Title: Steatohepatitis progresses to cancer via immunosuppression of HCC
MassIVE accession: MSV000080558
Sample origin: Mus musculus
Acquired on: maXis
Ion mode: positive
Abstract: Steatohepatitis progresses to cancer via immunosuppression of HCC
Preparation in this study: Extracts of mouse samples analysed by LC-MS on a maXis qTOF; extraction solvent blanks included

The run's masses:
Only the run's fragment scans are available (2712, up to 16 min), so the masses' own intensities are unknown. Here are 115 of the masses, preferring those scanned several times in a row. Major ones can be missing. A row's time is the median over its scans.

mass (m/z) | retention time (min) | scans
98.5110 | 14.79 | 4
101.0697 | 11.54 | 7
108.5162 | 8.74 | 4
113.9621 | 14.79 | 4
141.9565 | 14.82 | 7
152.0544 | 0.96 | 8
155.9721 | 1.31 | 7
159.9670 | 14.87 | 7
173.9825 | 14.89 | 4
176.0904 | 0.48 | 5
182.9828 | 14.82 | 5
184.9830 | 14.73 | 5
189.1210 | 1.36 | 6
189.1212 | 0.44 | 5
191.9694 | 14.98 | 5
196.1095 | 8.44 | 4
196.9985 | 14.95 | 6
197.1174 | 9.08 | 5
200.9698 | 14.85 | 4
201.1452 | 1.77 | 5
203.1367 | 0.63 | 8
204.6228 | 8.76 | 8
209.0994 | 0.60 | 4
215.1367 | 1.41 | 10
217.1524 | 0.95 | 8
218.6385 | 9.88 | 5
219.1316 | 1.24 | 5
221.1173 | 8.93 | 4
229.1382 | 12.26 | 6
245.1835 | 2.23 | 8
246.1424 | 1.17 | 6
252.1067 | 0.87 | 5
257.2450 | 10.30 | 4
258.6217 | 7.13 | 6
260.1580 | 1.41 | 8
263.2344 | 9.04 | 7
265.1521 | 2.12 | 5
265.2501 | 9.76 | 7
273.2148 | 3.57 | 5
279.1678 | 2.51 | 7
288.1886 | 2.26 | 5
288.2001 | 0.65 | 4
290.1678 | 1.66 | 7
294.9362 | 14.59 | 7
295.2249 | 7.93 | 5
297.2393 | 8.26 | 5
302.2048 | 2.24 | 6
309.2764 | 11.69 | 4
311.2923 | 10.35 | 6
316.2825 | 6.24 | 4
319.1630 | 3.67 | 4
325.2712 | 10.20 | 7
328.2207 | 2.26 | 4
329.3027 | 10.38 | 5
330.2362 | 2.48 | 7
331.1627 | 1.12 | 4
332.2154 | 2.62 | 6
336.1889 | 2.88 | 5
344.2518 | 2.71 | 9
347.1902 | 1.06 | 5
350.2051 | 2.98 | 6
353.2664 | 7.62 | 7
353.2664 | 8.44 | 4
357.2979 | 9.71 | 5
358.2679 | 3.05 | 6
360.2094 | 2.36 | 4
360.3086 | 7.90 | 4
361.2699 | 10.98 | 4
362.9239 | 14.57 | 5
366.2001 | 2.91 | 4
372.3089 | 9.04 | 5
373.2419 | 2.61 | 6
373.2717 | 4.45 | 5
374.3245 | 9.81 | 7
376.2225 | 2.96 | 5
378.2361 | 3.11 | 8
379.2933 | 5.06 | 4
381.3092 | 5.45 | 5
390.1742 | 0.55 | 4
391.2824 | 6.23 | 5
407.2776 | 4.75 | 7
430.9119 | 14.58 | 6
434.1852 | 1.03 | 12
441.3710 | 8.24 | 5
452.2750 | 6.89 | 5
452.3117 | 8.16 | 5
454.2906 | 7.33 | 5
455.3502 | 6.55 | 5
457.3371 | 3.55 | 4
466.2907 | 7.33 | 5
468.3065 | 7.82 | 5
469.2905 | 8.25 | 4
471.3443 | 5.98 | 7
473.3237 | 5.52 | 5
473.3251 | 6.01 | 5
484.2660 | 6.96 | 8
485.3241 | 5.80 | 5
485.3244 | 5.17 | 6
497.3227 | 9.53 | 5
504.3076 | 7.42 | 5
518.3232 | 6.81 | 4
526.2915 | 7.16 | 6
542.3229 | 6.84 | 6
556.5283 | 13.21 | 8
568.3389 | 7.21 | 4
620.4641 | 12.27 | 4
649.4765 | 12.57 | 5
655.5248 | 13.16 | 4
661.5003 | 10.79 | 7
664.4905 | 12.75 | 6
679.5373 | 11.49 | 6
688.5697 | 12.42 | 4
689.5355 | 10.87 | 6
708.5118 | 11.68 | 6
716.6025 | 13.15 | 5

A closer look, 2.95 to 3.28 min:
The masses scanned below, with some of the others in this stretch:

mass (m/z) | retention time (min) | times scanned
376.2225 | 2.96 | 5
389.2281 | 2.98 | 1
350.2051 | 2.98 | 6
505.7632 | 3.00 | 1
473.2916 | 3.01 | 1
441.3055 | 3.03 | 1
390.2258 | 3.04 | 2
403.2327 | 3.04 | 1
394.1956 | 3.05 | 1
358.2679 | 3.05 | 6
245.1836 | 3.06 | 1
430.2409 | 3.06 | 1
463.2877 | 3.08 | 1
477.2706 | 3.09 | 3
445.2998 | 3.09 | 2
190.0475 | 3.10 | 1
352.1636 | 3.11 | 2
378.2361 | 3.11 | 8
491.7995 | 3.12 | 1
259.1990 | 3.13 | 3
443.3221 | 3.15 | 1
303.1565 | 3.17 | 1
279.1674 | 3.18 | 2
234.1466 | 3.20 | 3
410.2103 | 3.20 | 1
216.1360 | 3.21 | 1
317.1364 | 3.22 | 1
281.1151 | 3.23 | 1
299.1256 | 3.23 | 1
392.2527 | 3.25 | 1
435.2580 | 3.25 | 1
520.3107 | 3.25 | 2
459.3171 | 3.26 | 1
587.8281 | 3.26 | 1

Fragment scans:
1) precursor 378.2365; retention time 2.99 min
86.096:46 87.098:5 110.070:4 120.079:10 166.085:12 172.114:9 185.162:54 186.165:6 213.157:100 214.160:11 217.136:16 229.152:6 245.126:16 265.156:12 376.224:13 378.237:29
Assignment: C20H32N3O4+; most likely C20H31N3O4 as [M+H]+. No structure assigned.
Possible structures for C20H31N3O4 [M+H]+ (probability): Leu-Val-Phe, CC(C)CC(N)C(=O)NC(C(=O)NC(Cc1ccccc1)C(=O)O)C(C)C (0.15); Ile-Val-Phe, CCC(C)C(N)C(=O)NC(C(=O)NC(Cc1ccccc1)C(=O)O)C(C)C (0.08); Val-Ile-Phe, CCC(C)C(NC(=O)C(N)C(C)C)C(=O)NC(Cc1ccccc1)C(=O)O (0.05); Val-Leu-Phe, CC(C)CC(NC(=O)C(N)C(C)C)C(=O)NC(Cc1ccccc1)C(=O)O (0.04); not listed (0.68)
Peaks: m/z 86.096 C5H12N+; m/z 110.070 C5H8N3+; m/z 120.079 C8H10N+; m/z 166.085 C9H12NO2+; m/z 185.162 C10H21N2O+ (C10H11NO3 lost); m/z 213.157 C11H21N2O2+ (C9H11NO2 lost); m/z 229.152 C11H21N2O3+ (C9H11NO lost); m/z 245.126 C14H17N2O2+ (C6H15NO2 lost); m/z 265.156 C19H21O+; m/z 378.237 C20H32N3O4+ (precursor)

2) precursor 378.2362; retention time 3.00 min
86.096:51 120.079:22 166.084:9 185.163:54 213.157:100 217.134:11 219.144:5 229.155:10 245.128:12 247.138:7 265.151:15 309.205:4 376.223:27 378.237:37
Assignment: C20H32N3O4+; most likely C20H31N3O4 as [M+H]+. No structure assigned.
Possible structures for C20H31N3O4 [M+H]+ (probability): Leu-Val-Phe, CC(C)CC(N)C(=O)NC(C(=O)NC(Cc1ccccc1)C(=O)O)C(C)C (0.15); Ile-Val-Phe, CCC(C)C(N)C(=O)NC(C(=O)NC(Cc1ccccc1)C(=O)O)C(C)C (0.08); Val-Ile-Phe, CCC(C)C(NC(=O)C(N)C(C)C)C(=O)NC(Cc1ccccc1)C(=O)O (0.05); Val-Leu-Phe, CC(C)CC(NC(=O)C(N)C(C)C)C(=O)NC(Cc1ccccc1)C(=O)O (0.04); not listed (0.68)
Peaks: m/z 86.096 C5H12N+; m/z 120.079 C8H10N+; m/z 166.084 C9H12NO2+; m/z 185.163 C10H21N2O+ (C10H11NO3 lost); m/z 213.157 C11H21N2O2+ (C9H11NO2 lost); m/z 265.151 C14H21N2O3+ (C6H11NO lost); m/z 309.205 C18H29O4+ (C2H3N3 lost); m/z 378.237 C20H32N3O4+ (precursor)

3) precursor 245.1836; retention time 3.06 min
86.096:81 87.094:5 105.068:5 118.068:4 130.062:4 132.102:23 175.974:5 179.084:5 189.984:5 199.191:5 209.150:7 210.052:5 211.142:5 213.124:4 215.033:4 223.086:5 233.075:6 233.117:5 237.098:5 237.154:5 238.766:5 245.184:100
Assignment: C12H25N2O3+; most likely C12H24N2O3 as [M+H]+. No structure assigned.
Peaks: m/z 86.096 C5H12N+ (C7H13NO3 lost); m/z 105.068 C8H9+; m/z 132.102 C6H14NO2+ (C6H11NO lost); m/z 211.142 C11H19N2O2+; m/z 245.184 C12H25N2O3+ (precursor)

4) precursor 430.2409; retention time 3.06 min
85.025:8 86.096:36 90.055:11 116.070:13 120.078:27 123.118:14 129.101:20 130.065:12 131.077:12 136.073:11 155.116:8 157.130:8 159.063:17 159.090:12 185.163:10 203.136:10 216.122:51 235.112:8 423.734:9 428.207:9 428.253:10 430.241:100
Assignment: [M+H]+ of C21H35NO8, probably COC(=O)CCC(=O)OCCN1C(C)(C)CC(OC(=O)CCC(=O)OC)CC1(C)C. A better scan would help confirm this.
Possible structures for C21H35NO8 [M+H]+ (probability): COC(=O)CCC(=O)OCCN1C(C)(C)CC(OC(=O)CCC(=O)OC)CC1(C)C (0.73); not listed (0.27)
Peaks: m/z 86.096 C5H12N+; m/z 90.055 C3H8NO2+; m/z 116.070 C5H10NO2+; m/z 120.078 C8H10N+; m/z 130.065 C9H8N+; m/z 136.073 C8H10NO+; m/z 159.063 C7H11O4+; m/z 216.122 C10H18NO4+; m/z 235.112 C17H15O+; m/z 430.241 C21H36NO8+ (precursor)

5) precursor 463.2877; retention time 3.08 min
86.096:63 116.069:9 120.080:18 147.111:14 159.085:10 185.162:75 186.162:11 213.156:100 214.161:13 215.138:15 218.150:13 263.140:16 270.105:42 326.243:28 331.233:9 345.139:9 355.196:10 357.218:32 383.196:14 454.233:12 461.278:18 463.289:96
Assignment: Best ion formula, uncertain: C22H40N4NaO5+. This ion alone may not settle the call.
Peaks: m/z 86.096 C5H12N+; m/z 116.069 C5H10NO2+; m/z 120.080 C8H10N+; m/z 147.111 C6H15N2O2+; m/z 185.162 C10H21N2O+; m/z 263.140 C19H19O+; m/z 463.289 C22H40N4NaO5+ (precursor)

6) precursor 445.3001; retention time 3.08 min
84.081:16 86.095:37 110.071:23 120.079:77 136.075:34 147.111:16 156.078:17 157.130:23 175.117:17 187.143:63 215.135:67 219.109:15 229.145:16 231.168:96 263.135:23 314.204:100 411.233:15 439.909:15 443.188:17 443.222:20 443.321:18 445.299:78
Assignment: Fragments with one fitting formula: 86.095 C5H12N+, 84.081 C5H10N+.

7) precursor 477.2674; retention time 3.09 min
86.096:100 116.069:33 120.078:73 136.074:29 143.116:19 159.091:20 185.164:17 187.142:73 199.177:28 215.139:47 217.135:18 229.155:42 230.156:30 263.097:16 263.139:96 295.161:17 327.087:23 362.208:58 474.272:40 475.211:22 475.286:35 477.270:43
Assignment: Best ion formula, uncertain: C24H37N4O6+. A better scan would help confirm this.
Peaks: m/z 86.096 C5H12N+; m/z 116.069 C5H10NO2+; m/z 120.078 C8H10N+; m/z 136.074 C8H10NO+; m/z 143.116 C7H15N2O+; m/z 159.091 C10H11N2+; m/z 185.164 C10H21N2O+; m/z 187.142 C9H19N2O2+; m/z 199.177 C11H23N2O+; m/z 263.097 C8H15N4O6+; m/z 263.139 C14H19N2O3+; m/z 477.270 C24H37N4O6+ (precursor)

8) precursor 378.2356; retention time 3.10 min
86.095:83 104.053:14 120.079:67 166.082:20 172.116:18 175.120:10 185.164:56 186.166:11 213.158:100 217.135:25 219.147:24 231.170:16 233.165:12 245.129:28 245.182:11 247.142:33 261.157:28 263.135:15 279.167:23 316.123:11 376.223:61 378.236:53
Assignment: C20H32N3O4+; most likely C20H31N3O4 as [M+H]+. No structure assigned. Likely class: Polypeptides.
Possible structures for C20H31N3O4 [M+H]+ (probability): Leu-Val-Phe, CC(C)CC(N)C(=O)NC(C(=O)NC(Cc1ccccc1)C(=O)O)C(C)C (0.15); Ile-Val-Phe, CCC(C)C(N)C(=O)NC(C(=O)NC(Cc1ccccc1)C(=O)O)C(C)C (0.08); Val-Ile-Phe, CCC(C)C(NC(=O)C(N)C(C)C)C(=O)NC(Cc1ccccc1)C(=O)O (0.05); Val-Leu-Phe, CC(C)CC(NC(=O)C(N)C(C)C)C(=O)NC(Cc1ccccc1)C(=O)O (0.04); not listed (0.68)
Peaks: m/z 86.095 C5H12N+; m/z 120.079 C8H10N+; m/z 175.120 C11H15N2+; m/z 185.164 C10H21N2O+ (C10H11NO3 lost); m/z 213.158 C11H21N2O2+ (C9H11NO2 lost); m/z 219.147 C13H19N2O+ (C7H13NO3 lost); m/z 233.165 C14H21N2O+ (C6H11NO3 lost); m/z 245.129 C19H17+; m/z 245.182 C12H25N2O3+ (C8H7NO lost); m/z 247.142 C14H19N2O2+ (C6H13NO2 lost); m/z 261.157 C15H21N2O2+ (C5H11NO2 lost); m/z 263.135 C14H19N2O3+ (C6H13NO lost); m/z 279.167 C15H23N2O3+ (C5H9NO lost); m/z 378.236 C20H32N3O4+ (precursor)

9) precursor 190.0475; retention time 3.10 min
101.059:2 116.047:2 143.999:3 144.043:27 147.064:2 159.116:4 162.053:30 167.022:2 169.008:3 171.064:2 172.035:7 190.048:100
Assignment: C10H8NO3+; most likely C10H7NO3 as [M+H]+. No structure assigned. A better scan would help confirm this.
Possible structures for C10H7NO3 [M+H]+ (probability): Kynurenic acid, O=C(O)c1cc(=O)c2ccccc2[nH]1 (0.25); 8-hydroxy-2-quinolinecarboxylic acid, O=C(O)c1ccc2cccc(O)c2n1 (0.08); not listed (0.67)
Peaks: m/z 116.047 C8H6N+ (C2H2O3 lost); m/z 144.043 C9H6NO+ (CH2O2 lost); m/z 162.053 C9H8NO2+ (CO lost); m/z 190.048 C10H8NO3+ (precursor)

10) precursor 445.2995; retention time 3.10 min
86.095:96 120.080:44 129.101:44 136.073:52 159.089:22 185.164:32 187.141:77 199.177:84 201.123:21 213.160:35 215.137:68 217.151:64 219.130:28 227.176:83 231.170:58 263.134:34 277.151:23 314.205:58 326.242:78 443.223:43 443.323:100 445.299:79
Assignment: Fragments with one fitting formula: 120.080 C8H10N+, 86.095 C5H12N+.

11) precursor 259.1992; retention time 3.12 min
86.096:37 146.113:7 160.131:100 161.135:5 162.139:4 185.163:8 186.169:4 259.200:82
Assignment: C13H27N2O3+; most likely C13H26N2O3 as [M+H]+. No structure assigned. A better scan would help confirm this.
Peaks: m/z 86.096 C5H12N+ (C8H15NO3 lost); m/z 160.131 C8H18NO2+ (C5H9NO lost); m/z 185.163 C10H21N2O+ (C3H6O2 lost); m/z 259.200 C13H27N2O3+ (precursor)

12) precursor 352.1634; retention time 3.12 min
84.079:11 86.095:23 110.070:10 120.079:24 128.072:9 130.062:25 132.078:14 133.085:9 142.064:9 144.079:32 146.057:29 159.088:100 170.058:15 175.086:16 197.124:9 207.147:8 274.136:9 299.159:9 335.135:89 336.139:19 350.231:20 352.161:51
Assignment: Tentative: Trp-Phe (C20H21N3O3, [M+H]+), NC(Cc1c[nH]c2ccccc12)C(=O)NC(Cc1ccccc1)C(=O)O, or a close isomer.
Peaks: m/z 120.079 C8H10N+; m/z 142.064 C10H8N+; m/z 144.079 C10H10N+; m/z 146.057 C9H8NO+; m/z 170.058 C11H8NO+ (C9H14N2O2 lost); m/z 175.086 C10H11N2O+ (C10H11NO2 lost); m/z 335.135 C20H19N2O3+ (NH3 lost); m/z 352.161 C20H22N3O3+ (precursor)

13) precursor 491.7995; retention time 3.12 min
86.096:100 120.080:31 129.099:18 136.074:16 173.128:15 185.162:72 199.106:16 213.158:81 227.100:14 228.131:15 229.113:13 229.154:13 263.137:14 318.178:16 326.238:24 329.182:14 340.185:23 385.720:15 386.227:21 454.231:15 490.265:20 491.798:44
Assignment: Fragments with one fitting formula: 120.080 C8H10N+, 86.096 C5H12N+.

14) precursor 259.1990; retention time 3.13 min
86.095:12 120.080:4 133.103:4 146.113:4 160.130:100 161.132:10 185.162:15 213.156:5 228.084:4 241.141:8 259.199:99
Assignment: C13H27N2O3+; most likely C13H26N2O3 as [M+H]+. No structure assigned.

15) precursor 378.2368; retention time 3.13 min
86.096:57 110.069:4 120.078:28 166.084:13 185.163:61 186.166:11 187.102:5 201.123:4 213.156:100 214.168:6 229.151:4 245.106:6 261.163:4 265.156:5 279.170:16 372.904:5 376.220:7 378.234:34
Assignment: C20H32N3O4+; most likely C20H31N3O4 as [M+H]+. No structure assigned. Likely class: Polypeptides.
Possible structures for C20H31N3O4 [M+H]+ (probability): Leu-Val-Phe, CC(C)CC(N)C(=O)NC(C(=O)NC(Cc1ccccc1)C(=O)O)C(C)C (0.15); Ile-Val-Phe, CCC(C)C(N)C(=O)NC(C(=O)NC(Cc1ccccc1)C(=O)O)C(C)C (0.08); Val-Ile-Phe, CCC(C)C(NC(=O)C(N)C(C)C)C(=O)NC(Cc1ccccc1)C(=O)O (0.05); Val-Leu-Phe, CC(C)CC(NC(=O)C(N)C(C)C)C(=O)NC(Cc1ccccc1)C(=O)O (0.04); not listed (0.68)
Peaks: m/z 86.096 C5H12N+; m/z 110.069 C5H8N3+; m/z 120.078 C8H10N+; m/z 166.084 C9H12NO2+; m/z 185.163 C10H21N2O+ (C10H11NO3 lost); m/z 201.123 C9H17N2O3+ (C11H15NO lost); m/z 213.156 C11H21N2O2+ (C9H11NO2 lost); m/z 229.151 C11H21N2O3+ (C9H11NO lost); m/z 265.156 C19H21O+; m/z 378.234 C20H32N3O4+ (precursor)

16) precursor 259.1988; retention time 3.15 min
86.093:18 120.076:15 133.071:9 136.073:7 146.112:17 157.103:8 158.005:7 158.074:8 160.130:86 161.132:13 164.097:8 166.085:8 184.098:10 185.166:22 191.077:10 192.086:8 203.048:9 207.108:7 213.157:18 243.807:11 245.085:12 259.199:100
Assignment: Best ion formula, uncertain: C13H27N2O3+. A better scan would help confirm this.

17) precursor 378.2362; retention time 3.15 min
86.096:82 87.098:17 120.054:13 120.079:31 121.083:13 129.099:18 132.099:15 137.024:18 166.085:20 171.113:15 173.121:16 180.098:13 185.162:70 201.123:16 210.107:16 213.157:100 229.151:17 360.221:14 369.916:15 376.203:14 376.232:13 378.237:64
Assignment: Best ion formula, uncertain: C20H32N3O4+. A better scan would help confirm this.
Possible structures for C20H31N3O4 [M+H]+ (probability): Val-Ile-Phe, CCC(C)C(NC(=O)C(N)C(C)C)C(=O)NC(Cc1ccccc1)C(=O)O (0.10); Ile-Val-Phe, CCC(C)C(N)C(=O)NC(C(=O)NC(Cc1ccccc1)C(=O)O)C(C)C (0.06); Leu-Val-Phe, CC(C)CC(N)C(=O)NC(C(=O)NC(Cc1ccccc1)C(=O)O)C(C)C (0.04); Val-Leu-Phe, CC(C)CC(NC(=O)C(N)C(C)C)C(=O)NC(Cc1ccccc1)C(=O)O (0.03); not listed (0.77)
Peaks: m/z 86.096 C5H12N+; m/z 120.054 C6H6N3+; m/z 120.079 C8H10N+; m/z 129.099 C6H13N2O+; m/z 132.099 C6H14NO2+; m/z 137.024 C7H5O3+; m/z 166.085 C9H12NO2+; m/z 185.162 C10H21N2O+ (C10H11NO3 lost); m/z 201.123 C9H17N2O3+ (C11H15NO lost); m/z 213.157 C11H21N2O2+ (C9H11NO2 lost); m/z 229.151 C11H21N2O3+ (C9H11NO lost); m/z 378.237 C20H32N3O4+ (precursor)

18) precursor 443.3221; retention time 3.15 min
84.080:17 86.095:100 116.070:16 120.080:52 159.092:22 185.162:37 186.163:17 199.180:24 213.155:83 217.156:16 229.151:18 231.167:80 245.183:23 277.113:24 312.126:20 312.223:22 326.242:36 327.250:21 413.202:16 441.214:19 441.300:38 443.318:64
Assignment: C22H43N4O5+; most likely C22H42N4O5 as [M+H]+. No structure assigned.
Peaks: m/z 84.080 C5H10N+; m/z 86.095 C5H12N+; m/z 116.070 C5H10NO2+; m/z 120.080 C8H10N+; m/z 159.092 C10H11N2+; m/z 185.162 C10H21N2O+; m/z 199.180 C11H23N2O+; m/z 217.156 C15H21O+; m/z 229.151 C11H21N2O3+; m/z 231.167 C11H23N2O3+; m/z 245.183 C12H25N2O3+ (C10H18N2O2 lost); m/z 312.223 C16H30N3O3+ (C6H13NO2 lost); m/z 326.242 C17H32N3O3+ (C5H11NO2 lost); m/z 443.318 C22H43N4O5+ (precursor)

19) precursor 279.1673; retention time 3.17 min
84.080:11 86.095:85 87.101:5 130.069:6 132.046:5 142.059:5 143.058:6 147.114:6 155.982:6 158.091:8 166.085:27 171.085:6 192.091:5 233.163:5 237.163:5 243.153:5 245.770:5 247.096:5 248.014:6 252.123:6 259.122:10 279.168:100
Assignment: Best ion formula, uncertain: C15H23N2O3+.
Peaks: m/z 84.080 C5H10N+ (C10H13NO3 lost); m/z 86.095 C5H12N+ (C10H11NO3 lost); m/z 143.058 C9H7N2+; m/z 147.114 C11H15+ (C4H8N2O3 lost); m/z 166.085 C9H12NO2+ (C6H11NO lost); m/z 233.163 C14H21N2O+ (CH2O2 lost); m/z 279.168 C15H23N2O3+ (precursor)

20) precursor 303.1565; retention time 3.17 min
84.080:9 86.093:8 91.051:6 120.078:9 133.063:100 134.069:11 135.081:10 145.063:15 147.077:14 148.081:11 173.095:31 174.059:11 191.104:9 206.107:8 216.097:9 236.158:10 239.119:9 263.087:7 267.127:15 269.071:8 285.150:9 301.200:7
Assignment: Tentatively Enterodiol, OCC(Cc1cccc(O)c1)C(CO)Cc1cccc(O)c1 (C18H22O4, [M+H]+). A better scan would help confirm this.
Possible structures for C18H22O4 [M+H]+ (probability): Enterodiol, OCC(Cc1cccc(O)c1)C(CO)Cc1cccc(O)c1 (0.54); not listed (0.46)
Peaks: m/z 133.063 C9H9O+ (C9H14O3 lost); m/z 145.063 C10H9O+ (C8H14O3 lost); m/z 173.095 C12H13O+ (C6H10O3 lost); m/z 191.104 C12H15O2+ (C6H8O2 lost)

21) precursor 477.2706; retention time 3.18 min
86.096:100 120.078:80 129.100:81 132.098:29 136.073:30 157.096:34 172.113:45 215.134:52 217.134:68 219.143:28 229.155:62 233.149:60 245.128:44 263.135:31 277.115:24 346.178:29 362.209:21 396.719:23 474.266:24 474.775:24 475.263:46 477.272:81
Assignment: Fragments with one fitting formula: 86.096 C5H12N+.

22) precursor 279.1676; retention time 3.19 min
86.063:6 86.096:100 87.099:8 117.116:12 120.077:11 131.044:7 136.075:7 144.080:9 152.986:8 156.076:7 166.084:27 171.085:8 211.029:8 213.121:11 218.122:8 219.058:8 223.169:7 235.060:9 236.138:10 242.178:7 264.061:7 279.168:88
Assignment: C15H23N2O3+; most likely C15H22N2O3 as [M+H]+. No structure assigned.
Possible structures for C15H22N2O3 [M+H]+ (probability): H-Ile-Phe, CCC(C)C(N)C(=O)NC(Cc1ccccc1)C(=O)O (0.05); H-Leu-Phe-OH, CC(C)CC(N)C(=O)NC(Cc1ccccc1)C(=O)O (0.05); not listed (0.90)
Peaks: m/z 86.096 C5H12N+ (C10H11NO3 lost); m/z 131.044 C4H7N2O3+ (C11H16 lost); m/z 136.075 C8H10NO+ (C7H13NO2 lost); m/z 144.080 C10H10N+ (C5H13NO3 lost); m/z 166.084 C9H12NO2+ (C6H11NO lost); m/z 213.121 C10H17N2O3+ (C5H6 lost); m/z 223.169 C14H23O2+ (CN2O lost); m/z 279.168 C15H23N2O3+ (precursor)

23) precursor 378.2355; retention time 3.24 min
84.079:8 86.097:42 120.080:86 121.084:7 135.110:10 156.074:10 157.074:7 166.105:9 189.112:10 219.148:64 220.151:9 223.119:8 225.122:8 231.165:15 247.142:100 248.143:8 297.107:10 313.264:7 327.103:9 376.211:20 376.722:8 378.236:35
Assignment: C20H32N3O4+; most likely C20H31N3O4 as [M+H]+. No structure assigned.
Possible structures for C20H31N3O4 [M+H]+ (probability): Phe-Val-Leu, CC(C)CC(NC(=O)C(NC(=O)C(N)Cc1ccccc1)C(C)C)C(=O)O (0.31); Phe-Val-Ile, CCC(C)C(NC(=O)C(NC(=O)C(N)Cc1ccccc1)C(C)C)C(=O)O (0.04); Val-Phe-Leu, CC(C)CC(NC(=O)C(Cc1ccccc1)NC(=O)C(N)C(C)C)C(=O)O (0.04); not listed (0.61)
Peaks: m/z 84.079 C5H10N+; m/z 86.097 C5H12N+; m/z 120.080 C8H10N+; m/z 135.110 C5H15N2O2+; m/z 156.074 C6H10N3O2+; m/z 157.074 C10H9N2+; m/z 166.105 C6H16NO4+; m/z 189.112 C9H17O4+ (C11H15N3 lost); m/z 219.148 C13H19N2O+ (C7H13NO3 lost); m/z 225.122 C11H17N2O3+ (C9H15NO lost); m/z 247.142 C14H19N2O2+ (C6H13NO2 lost); m/z 378.236 C20H32N3O4+ (precursor)

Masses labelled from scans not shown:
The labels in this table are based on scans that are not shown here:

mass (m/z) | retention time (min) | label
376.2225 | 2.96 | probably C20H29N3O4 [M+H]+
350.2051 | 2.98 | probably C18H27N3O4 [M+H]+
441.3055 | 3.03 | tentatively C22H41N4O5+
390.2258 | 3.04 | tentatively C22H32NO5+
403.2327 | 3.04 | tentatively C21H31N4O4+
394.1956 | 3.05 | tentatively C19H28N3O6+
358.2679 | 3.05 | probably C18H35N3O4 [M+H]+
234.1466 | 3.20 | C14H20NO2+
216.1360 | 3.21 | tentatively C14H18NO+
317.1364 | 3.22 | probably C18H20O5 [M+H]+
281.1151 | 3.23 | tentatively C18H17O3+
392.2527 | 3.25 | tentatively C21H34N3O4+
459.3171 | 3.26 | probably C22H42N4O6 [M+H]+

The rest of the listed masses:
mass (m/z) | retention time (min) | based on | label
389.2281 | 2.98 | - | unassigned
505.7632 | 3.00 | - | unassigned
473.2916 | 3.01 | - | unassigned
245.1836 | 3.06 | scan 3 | probably C12H24N2O3 [M+H]+
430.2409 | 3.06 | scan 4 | likely COC(=O)CCC(=O)OCCN1C(C)(C)CC(OC(=O)CCC(=O)OC)CC1(C)C, C21H35NO8 [M+H]+, usually a lab contaminant
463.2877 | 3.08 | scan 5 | tentatively C22H40N4NaO5+
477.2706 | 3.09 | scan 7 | tentatively C24H37N4O6+
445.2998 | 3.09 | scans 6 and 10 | unassigned
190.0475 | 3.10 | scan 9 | probably C10H7NO3 [M+H]+
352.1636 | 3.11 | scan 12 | tentatively Trp-Phe or an isomer, C20H21N3O3 [M+H]+
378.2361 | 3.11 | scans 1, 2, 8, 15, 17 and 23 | probably C20H31N3O4 [M+H]+
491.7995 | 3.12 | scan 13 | unassigned
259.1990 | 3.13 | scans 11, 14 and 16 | probably C13H26N2O3 [M+H]+
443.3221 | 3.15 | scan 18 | probably C22H42N4O5 [M+H]+
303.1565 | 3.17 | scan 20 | tentatively Enterodiol, C18H22O4 [M+H]+
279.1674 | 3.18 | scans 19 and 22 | probably C15H22N2O3 [M+H]+
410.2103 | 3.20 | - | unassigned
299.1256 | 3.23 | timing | probably [M+H-H2O]+ of the molecule that gives 317.1364 (C18H20O5)
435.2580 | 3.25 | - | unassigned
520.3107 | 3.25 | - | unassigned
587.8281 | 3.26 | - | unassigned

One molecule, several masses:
- At 3.22 min, 2 masses probably come from one molecule, C18H20O5: 317.1364 [M+H]+ and 299.1256 [M+H-H2O]+.